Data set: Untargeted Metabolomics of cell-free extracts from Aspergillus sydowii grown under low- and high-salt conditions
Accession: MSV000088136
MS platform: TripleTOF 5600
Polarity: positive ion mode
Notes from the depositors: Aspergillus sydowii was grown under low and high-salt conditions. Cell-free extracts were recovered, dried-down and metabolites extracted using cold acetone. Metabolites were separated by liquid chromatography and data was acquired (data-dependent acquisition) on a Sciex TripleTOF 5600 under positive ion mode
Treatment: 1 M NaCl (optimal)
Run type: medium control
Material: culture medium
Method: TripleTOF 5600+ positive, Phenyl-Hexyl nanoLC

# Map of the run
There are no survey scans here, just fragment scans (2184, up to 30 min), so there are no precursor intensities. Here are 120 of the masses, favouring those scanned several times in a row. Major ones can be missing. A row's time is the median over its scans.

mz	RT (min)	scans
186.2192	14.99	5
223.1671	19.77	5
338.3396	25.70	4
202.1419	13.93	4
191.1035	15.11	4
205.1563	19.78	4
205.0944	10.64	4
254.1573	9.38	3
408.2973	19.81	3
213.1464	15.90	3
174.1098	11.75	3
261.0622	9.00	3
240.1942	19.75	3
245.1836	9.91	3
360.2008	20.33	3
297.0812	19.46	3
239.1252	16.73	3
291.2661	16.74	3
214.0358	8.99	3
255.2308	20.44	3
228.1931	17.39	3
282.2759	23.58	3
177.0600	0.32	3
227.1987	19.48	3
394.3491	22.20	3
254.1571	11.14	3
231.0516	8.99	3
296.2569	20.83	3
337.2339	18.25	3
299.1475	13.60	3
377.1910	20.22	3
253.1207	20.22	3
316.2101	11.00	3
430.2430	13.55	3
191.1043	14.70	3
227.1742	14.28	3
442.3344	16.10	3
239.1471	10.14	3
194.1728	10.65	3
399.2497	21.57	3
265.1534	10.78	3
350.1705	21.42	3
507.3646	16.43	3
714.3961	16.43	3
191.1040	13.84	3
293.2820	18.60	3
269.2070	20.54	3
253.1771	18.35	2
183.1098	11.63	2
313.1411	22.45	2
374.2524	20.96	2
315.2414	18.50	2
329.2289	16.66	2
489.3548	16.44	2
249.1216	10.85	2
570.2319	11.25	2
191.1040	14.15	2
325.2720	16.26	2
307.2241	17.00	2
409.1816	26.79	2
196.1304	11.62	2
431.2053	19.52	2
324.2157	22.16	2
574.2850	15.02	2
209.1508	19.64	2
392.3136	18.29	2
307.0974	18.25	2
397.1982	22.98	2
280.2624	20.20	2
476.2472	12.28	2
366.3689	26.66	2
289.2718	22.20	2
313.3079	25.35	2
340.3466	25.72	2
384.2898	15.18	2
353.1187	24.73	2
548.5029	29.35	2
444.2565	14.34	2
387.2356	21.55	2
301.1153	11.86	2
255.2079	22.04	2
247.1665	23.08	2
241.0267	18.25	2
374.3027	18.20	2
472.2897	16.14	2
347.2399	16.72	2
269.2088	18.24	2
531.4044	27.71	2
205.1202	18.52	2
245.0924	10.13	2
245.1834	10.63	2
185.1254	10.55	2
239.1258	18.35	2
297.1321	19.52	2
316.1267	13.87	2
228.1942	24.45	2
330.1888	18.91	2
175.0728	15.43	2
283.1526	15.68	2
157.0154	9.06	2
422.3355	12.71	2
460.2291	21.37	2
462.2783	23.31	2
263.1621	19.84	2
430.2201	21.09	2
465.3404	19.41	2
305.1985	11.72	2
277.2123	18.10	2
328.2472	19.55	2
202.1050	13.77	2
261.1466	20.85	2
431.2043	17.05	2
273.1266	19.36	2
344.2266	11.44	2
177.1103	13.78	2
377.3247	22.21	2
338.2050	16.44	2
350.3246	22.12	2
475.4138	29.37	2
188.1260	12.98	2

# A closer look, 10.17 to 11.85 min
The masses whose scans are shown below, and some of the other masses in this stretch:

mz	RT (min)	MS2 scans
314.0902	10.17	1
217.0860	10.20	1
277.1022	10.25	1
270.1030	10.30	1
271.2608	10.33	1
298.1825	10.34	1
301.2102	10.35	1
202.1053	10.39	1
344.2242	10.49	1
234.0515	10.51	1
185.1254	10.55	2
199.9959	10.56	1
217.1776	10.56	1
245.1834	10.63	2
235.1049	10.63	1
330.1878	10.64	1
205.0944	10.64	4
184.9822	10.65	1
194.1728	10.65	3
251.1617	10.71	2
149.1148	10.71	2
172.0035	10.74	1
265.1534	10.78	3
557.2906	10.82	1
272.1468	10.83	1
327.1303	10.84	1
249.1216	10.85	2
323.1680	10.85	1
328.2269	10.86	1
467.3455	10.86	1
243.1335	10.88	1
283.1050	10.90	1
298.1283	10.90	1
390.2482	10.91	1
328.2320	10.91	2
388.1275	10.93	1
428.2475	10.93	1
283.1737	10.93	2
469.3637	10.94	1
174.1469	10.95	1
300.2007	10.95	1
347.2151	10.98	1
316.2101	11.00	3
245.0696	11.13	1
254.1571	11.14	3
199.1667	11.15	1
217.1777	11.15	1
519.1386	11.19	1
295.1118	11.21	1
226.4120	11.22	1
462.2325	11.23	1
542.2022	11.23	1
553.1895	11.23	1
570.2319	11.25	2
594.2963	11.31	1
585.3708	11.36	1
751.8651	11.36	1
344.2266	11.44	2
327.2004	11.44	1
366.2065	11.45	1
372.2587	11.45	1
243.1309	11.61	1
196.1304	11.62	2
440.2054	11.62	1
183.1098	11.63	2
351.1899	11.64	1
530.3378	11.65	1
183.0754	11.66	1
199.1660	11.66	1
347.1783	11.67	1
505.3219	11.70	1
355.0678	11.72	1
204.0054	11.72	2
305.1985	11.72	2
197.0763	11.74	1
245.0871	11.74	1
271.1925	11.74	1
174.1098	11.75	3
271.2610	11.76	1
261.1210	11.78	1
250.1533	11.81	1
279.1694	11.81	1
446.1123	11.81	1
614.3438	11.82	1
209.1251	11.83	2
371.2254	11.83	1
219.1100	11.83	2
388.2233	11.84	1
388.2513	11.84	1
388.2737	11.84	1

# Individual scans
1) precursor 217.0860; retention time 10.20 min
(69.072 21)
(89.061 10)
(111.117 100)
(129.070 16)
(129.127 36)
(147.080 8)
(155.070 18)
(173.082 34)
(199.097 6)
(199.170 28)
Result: By mass alone: 89.061 C4H9O2+, 69.072 C5H9+.

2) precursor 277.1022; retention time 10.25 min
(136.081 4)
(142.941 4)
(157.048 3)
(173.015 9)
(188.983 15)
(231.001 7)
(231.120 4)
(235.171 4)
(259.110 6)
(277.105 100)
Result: Best ion formula, uncertain: C10H22KO6+. This ion alone may not settle the call.

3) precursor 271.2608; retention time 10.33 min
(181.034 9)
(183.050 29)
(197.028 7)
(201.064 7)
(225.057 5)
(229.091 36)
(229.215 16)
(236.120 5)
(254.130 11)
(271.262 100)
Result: Neutral losses: C3H6 to 229.215.

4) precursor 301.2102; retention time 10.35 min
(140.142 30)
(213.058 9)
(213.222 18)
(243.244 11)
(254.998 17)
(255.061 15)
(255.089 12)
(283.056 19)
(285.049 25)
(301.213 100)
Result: Unknown.

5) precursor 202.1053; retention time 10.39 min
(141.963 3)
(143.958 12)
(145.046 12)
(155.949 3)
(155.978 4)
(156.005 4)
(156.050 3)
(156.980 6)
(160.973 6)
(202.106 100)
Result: Not annotated.

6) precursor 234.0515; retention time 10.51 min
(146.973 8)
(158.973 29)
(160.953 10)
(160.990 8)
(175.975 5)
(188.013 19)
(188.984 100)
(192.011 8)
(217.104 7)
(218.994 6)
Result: Likely iron adduct ion: FeC8H18O4+. (p = 0.78)

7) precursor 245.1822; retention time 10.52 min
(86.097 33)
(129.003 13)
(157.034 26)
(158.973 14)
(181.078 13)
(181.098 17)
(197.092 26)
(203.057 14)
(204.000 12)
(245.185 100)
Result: Composition C12H25N2O3+; not identified further. A better scan would help confirm this.

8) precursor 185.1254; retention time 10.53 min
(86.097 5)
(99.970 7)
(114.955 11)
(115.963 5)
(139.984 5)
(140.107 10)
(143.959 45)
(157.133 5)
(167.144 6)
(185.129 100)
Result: Neutral losses: CO to 157.133, CH3NO to 140.107. By mass alone: 86.097 C5H12N+.

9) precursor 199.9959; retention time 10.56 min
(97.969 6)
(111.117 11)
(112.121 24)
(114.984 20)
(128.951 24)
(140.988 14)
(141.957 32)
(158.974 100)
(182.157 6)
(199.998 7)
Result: No confident match or formula.

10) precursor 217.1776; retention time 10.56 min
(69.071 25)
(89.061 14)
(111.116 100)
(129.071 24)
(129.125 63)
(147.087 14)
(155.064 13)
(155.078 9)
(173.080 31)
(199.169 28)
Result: Ion C12H25O3+, likely [M+H]+ of C12H24O3; structure open. (p = 0.92).
Possible structures for C12H24O3 [M+H]+ (probability):
  CC(C)C(=O)OCC(C)(C)C(O)C(C)C 0.20
  3-hydroxy-2,4,4-trimethylpentyl 2-methylpropanoate, CC(C)C(=O)OCC(C)C(O)C(C)(C)C 0.03
  Propanoic acid, 2-methyl-, 2-ethyl-3-hydroxyhexyl ester, CCCC(O)C(CC)COC(=O)C(C)C 0.03
  other 0.74
Peaks:
  69.071: C5H9+
  111.116: C8H15+
  199.169: C12H23O2+

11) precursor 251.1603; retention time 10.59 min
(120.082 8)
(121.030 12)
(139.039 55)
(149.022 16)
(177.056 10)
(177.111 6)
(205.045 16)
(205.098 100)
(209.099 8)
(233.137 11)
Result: Best ion formula, uncertain: C15H23O3+. The call may need more than this one scan. Much of the strong signal is not assigned to this ion.

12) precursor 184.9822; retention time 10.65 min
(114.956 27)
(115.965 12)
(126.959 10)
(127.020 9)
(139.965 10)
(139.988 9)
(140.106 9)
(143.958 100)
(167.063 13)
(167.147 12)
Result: Likely inorganic or metal-containing ion. (p = 0.80)

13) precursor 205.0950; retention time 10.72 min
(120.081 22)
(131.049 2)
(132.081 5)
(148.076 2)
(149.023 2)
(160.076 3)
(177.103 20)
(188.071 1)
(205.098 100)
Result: Ion C11H13N2O2+, likely [M+H]+ of C11H12N2O2; structure open. (p = 0.98).
Possible structures for C11H12N2O2 [M+H]+ (probability):
  O=C1CNC(=O)C(Cc2ccccc2)N1 0.08
  3-methyl-3-phenylpiperazine-2,6-dione, CC1(c2ccccc2)NCC(=O)NC1=O 0.04
  other 0.88
Peaks:
  120.081: C8H10N+
  131.049: C9H7O+
  132.081: C9H10N+
  148.076: C9H10NO+
  160.076: C10H10NO+
  177.103: C10H13N2O+
  205.098: precursor

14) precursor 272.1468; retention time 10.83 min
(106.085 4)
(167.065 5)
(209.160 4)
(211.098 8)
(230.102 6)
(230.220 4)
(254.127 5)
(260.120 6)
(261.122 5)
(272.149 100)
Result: Neutral losses: C3H6 to 230.102. By mass alone: 106.085 C4H12NO2+.

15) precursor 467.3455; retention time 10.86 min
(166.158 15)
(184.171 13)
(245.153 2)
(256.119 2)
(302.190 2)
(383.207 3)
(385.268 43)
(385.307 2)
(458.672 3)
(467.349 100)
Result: Ranked ion formulas (unconfirmed): C26H47N2O5+ 0.31.

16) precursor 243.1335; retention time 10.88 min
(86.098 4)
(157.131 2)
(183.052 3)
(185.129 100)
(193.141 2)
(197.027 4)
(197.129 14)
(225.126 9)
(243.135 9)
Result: Ion C11H19N2O4+, likely [M+H]+ of C11H18N2O4; structure open. (p = 0.97).
Peaks:
  185.129: C9H17N2O2+
  197.129: C10H17N2O2+
  225.126: C11H17N2O3+
  243.135: precursor

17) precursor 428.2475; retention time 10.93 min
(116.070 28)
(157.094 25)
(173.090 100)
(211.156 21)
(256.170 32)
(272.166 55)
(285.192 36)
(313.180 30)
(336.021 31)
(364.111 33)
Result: Ion C19H34N5O6+, likely [M+H]+ of C19H33N5O6; structure open. (p = 0.93). Class: Polypeptides.
Possible structures for C19H33N5O6 [M+H]+ (probability):
  CC(C)C(N)C(=O)NCC(=O)NC(C(=O)NCC(=O)N1CCCC1C(=O)O)C(C)C (in silico) 0.10
  other 0.90
Peaks:
  211.156: C10H19N4O+
  256.170: C17H22NO+
  272.166: C17H22NO2+
  285.192: C13H25N4O3+

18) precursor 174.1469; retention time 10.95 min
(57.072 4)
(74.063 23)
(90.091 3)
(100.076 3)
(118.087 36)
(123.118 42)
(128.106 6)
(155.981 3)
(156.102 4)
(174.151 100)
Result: Ion C9H20NO2+, likely [M+H]+ of C9H19NO2; structure open.

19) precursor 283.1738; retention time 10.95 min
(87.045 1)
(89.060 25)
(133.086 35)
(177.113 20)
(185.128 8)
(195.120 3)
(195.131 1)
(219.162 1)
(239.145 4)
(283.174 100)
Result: [M+H]+, C12H26O7, OCCOCCOCCOCCOCCOCCO, Hexaethylene glycol [level 2].
Peaks:
  87.045: C4H7O2+
  89.060: C4H9O2+
  133.086: C6H13O3+
  177.113: C8H17O4+
  283.174: precursor

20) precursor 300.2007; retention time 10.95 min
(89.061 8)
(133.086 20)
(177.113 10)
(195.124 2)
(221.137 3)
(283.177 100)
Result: Comes out with scan 19, and the two masses fit one molecule, C12H26O7, as [M+H]+ there and [M+NH4]+ here. [M+NH4]+ of C12H26O7: Hexaethylene glycol, OCCOCCOCCOCCOCCOCCO. (p = 0.95). Class: Organooxygen compounds.
Possible structures for C12H26O7 [M+NH4]+ (probability):
  Hexaethylene glycol, OCCOCCOCCOCCOCCOCCO 0.95
  other 0.05
Peaks:
  89.061: C4H9O2+
  133.086: C6H13O3+
  283.177: C12H27O7+

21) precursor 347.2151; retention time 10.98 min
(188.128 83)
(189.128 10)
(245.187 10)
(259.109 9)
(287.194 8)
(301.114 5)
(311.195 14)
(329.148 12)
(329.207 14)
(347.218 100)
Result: Ion C16H31N2O6+, likely [M+H]+ of C16H30N2O6; structure open. (p = 0.97). Class: Carboxylic acids and derivatives.
Peaks:
  188.128: C9H18NO3+
  189.128: C13H17O+
  245.187: C12H25N2O3+
  311.195: C16H27N2O4+
  329.207: C16H29N2O5+
  347.218: precursor

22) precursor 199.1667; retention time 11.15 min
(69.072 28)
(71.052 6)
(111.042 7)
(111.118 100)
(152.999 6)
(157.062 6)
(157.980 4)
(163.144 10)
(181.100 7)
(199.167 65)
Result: Ranked ion formulas (unconfirmed): C12H23O2+ 0.24.

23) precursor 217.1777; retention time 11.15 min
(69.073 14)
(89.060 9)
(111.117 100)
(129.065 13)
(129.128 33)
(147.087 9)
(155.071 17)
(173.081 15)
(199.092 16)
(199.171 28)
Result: Ion C12H25O3+, likely [M+H]+ of C12H24O3; structure open. (p = 0.93).
Possible structures for C12H24O3 [M+H]+ (probability):
  CC(C)C(=O)OCC(C)(C)C(O)C(C)C 0.20
  3-hydroxy-2,4,4-trimethylpentyl 2-methylpropanoate, CC(C)C(=O)OCC(C)C(O)C(C)(C)C 0.03
  Propanoic acid, 2-methyl-, 2-ethyl-3-hydroxyhexyl ester, CCCC(O)C(CC)COC(=O)C(C)C 0.03
  other 0.74
Peaks:
  111.117: C8H15+
  129.128: C8H17O+
  199.171: C12H23O2+

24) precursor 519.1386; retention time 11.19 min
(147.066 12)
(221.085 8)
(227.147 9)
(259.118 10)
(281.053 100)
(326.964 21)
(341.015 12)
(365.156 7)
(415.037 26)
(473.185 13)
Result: Likely siloxane background ion. (p = 0.95)

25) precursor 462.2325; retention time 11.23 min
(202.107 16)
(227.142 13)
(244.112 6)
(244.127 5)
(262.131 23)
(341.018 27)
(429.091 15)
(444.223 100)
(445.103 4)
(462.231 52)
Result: Ion C20H33N5NaO6+, likely [M+Na]+ of C20H33N5O6; structure open. (p = 0.79). Class: Polypeptides. This ion alone may not settle the call.
Peaks:
  444.223: C20H31N5NaO5+
  462.231: precursor

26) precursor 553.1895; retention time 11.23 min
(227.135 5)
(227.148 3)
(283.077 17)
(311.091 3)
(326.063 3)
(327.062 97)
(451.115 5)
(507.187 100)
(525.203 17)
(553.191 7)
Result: Neutral losses: CO to 525.203, CH2O2 to 507.187.

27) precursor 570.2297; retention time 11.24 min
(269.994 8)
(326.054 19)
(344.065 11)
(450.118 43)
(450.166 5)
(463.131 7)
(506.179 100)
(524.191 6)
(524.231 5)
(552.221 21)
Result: Ranked ion formulas (unconfirmed): C22H40N3O12S+ 0.30. Neutral losses: H2O to 552.221.

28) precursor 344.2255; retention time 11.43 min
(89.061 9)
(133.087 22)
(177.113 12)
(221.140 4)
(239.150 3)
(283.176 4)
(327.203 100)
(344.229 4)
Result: [M+NH4]+ of C14H30O8: heptaethylene glycol, OCCOCCOCCOCCOCCOCCOCCO. (p = 0.97). Class: Organooxygen compounds.
Possible structures for C14H30O8 [M+NH4]+ (probability):
  heptaethylene glycol, OCCOCCOCCOCCOCCOCCOCCO 0.97
  other 0.03
Peaks:
  89.061: C4H9O2+
  133.087: C6H13O3+
  177.113: C8H17O4+
  283.176: C12H27O7+
  327.203: C14H31O8+
  344.229: precursor

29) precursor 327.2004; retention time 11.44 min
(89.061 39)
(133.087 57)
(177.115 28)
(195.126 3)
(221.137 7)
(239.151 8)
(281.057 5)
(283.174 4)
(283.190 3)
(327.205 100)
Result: Comes out with scan 28, and together they fit one molecule, C14H30O8, as [M+NH4]+ there and [M+H]+ here. So this ion is probably C14H31O8+.
Peaks:
  89.061: C4H9O2+
  133.087: C6H13O3+
  177.115: C8H17O4+
  221.137: C10H21O5+
  239.151: C10H23O6+
  283.174: C12H27O7+
  327.205: precursor

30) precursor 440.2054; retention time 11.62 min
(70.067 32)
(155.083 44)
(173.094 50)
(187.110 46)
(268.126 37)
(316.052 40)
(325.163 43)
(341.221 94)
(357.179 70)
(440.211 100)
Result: By mass alone: 70.067 C4H8N+. Commonly read as 70.067 (proline immonium), though other structures fit.

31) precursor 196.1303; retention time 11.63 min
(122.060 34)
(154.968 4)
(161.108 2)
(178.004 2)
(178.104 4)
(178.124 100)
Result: Composition C11H18NO2+; not identified further. A better scan would help confirm this. (p = 0.95).
Peaks:
  122.060: C7H8NO+
  178.124: C11H16NO+

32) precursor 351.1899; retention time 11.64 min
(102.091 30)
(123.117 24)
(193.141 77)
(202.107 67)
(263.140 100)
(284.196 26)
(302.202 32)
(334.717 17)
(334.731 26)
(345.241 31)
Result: Best ion formula, uncertain: C16H28N2NaO5+. This ion alone may not settle the call. (p = 0.62).
Peaks:
  102.091: C5H12NO+
  123.117: C9H15+

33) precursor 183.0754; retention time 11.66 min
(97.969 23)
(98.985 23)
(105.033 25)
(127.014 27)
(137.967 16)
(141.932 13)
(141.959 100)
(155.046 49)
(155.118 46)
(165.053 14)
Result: Neutral losses: C2H4 to 155.046, C4H8 to 127.014.

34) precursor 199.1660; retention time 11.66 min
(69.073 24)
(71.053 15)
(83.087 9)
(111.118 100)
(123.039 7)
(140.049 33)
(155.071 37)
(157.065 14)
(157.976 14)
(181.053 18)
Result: Composition C12H23O2+; not identified further. A better scan would help confirm this.

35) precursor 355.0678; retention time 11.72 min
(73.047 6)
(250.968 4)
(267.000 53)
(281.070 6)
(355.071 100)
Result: Likely siloxane background ion. (p = 0.95)

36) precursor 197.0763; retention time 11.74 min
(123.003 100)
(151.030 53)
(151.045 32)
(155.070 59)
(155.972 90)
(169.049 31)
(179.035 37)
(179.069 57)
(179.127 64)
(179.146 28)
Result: Neutral losses: H2O to 179.069.

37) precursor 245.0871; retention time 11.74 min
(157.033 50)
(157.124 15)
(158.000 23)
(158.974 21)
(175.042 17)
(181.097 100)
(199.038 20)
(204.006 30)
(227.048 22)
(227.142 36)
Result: Unassigned.

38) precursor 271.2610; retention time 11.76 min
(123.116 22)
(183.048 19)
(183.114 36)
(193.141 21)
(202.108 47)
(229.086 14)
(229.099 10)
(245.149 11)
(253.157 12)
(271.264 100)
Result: Best ion formula, uncertain: C17H35O2+. A better scan would help confirm this.

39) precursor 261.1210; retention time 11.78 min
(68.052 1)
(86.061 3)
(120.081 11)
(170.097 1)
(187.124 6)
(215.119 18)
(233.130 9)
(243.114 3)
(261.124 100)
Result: Likely cyclo(-L-Phe-D-6-Hyp), O=C1C(Cc2ccccc2)N=C(O)C2(O)CCCN12 or a close isomer (C14H16N2O3, [M+H]+). (p = 0.73). Class: Carboxylic acids and derivatives.
Peaks:
  86.061: C4H8NO+
  120.081: C8H10N+
  170.097: C12H12N+
  187.124: C12H15N2+
  215.119: C13H15N2O+
  233.130: C13H17N2O2+
  243.114: C14H15N2O2+
  261.124: precursor

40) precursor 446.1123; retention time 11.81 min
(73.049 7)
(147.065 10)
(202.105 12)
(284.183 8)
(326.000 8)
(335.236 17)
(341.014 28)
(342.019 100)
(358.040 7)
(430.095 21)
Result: No confident match or formula.

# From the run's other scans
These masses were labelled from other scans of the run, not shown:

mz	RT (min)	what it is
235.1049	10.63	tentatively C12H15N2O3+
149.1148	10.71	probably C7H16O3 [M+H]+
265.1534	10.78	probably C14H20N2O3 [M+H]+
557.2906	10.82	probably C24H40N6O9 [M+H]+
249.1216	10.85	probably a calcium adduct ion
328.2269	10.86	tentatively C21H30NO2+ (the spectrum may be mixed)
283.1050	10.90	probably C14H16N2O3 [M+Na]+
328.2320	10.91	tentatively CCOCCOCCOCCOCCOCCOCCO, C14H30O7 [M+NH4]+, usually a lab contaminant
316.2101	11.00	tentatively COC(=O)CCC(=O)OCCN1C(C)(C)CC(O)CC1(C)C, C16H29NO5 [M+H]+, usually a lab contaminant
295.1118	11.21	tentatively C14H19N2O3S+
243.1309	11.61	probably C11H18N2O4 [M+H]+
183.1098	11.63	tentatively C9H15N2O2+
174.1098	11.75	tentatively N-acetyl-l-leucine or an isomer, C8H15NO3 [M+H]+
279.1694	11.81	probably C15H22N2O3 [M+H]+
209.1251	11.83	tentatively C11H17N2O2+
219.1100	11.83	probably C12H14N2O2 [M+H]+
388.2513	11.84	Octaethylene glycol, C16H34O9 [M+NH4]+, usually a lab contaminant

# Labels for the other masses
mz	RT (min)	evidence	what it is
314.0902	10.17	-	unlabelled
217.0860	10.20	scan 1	unlabelled
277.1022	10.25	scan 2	tentatively C10H22KO6+
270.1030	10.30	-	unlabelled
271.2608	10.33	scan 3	unlabelled
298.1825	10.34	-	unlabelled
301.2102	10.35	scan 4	unlabelled
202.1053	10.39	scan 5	unlabelled
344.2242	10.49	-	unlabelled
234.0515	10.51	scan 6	probably an iron adduct ion
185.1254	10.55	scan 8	unlabelled
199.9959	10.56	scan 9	unlabelled
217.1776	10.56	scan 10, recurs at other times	probably C12H24O3 [M+H]+ (perhaps background, or a peak's tail)
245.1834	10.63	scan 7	probably C12H25N2O3+
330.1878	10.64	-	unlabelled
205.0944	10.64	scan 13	probably C11H12N2O2 [M+H]+
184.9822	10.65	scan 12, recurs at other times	probably an inorganic or metal-containing ion (perhaps background, or a peak's tail)
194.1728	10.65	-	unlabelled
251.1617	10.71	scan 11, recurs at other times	tentatively C15H23O3+ (the spectrum may be mixed) (perhaps background, or a peak's tail)
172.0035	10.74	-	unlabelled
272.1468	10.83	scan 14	unlabelled
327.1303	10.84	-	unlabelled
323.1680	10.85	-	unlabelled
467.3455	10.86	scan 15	unlabelled
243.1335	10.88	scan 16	probably C11H18N2O4 [M+H]+
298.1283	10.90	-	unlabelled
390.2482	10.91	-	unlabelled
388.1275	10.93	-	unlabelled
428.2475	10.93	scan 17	probably C19H33N5O6 [M+H]+
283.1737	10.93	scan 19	putatively Hexaethylene glycol, C12H26O7 [M+H]+, usually a lab contaminant
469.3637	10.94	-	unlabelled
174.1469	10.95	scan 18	probably C9H19NO2 [M+H]+
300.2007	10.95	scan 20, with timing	probably [M+NH4]+ of the molecule that gives 283.1737 (putatively Hexaethylene glycol), usually a lab contaminant
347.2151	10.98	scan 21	probably C16H30N2O6 [M+H]+
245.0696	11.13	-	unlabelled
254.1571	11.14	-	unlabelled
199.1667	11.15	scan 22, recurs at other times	unlabelled (perhaps background, or a peak's tail)
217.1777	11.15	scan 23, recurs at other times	probably C12H24O3 [M+H]+ (perhaps background, or a peak's tail)
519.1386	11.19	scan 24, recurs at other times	probably a siloxane background ion (perhaps background, or a peak's tail)
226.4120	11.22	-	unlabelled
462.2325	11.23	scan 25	probably C20H33N5O6 [M+Na]+
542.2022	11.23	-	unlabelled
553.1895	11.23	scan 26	unlabelled
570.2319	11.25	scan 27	unlabelled
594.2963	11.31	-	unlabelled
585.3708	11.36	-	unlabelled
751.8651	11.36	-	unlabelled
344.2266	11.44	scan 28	heptaethylene glycol, C14H30O8 [M+NH4]+, usually a lab contaminant
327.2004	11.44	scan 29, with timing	probably [M+H]+ of the molecule that gives 344.2266 (heptaethylene glycol), usually a lab contaminant
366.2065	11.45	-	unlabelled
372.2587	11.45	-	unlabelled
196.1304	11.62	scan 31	probably C11H18NO2+
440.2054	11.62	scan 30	unlabelled
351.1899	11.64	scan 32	tentatively C16H28N2NaO5+
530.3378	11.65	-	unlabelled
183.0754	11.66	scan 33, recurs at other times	unlabelled (perhaps background, or a peak's tail)
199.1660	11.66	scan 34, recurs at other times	probably C12H23O2+ (perhaps background, or a peak's tail)
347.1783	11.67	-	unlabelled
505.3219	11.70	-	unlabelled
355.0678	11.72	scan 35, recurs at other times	probably a siloxane background ion (perhaps background, or a peak's tail)
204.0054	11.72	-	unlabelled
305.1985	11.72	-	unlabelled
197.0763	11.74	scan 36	unlabelled
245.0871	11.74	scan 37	unlabelled
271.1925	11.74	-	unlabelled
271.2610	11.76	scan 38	tentatively C17H35O2+
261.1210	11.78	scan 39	likely cyclo(-L-Phe-D-6-Hyp) or an isomer, C14H16N2O3 [M+H]+
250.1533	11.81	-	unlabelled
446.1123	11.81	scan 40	unlabelled
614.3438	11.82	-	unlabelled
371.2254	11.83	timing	probably [M+H]+ of the molecule that gives 388.2513 (Octaethylene glycol), usually a lab contaminant
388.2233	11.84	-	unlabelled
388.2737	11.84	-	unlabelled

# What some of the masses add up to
- At 10.93 min, 2 masses probably come from one molecule, putatively Hexaethylene glycol (C12H26O7), usually a lab contaminant: 283.1737 [M+H]+ and 300.2007 [M+NH4]+.
- At 11.44 min, 2 masses probably come from one molecule, heptaethylene glycol (C14H30O8), usually a lab contaminant: 344.2266 [M+NH4]+ and 327.2004 [M+H]+.
- At 11.84 min, 2 masses probably come from one molecule, Octaethylene glycol (C16H34O9), usually a lab contaminant: 388.2513 [M+NH4]+ and 371.2254 [M+H]+.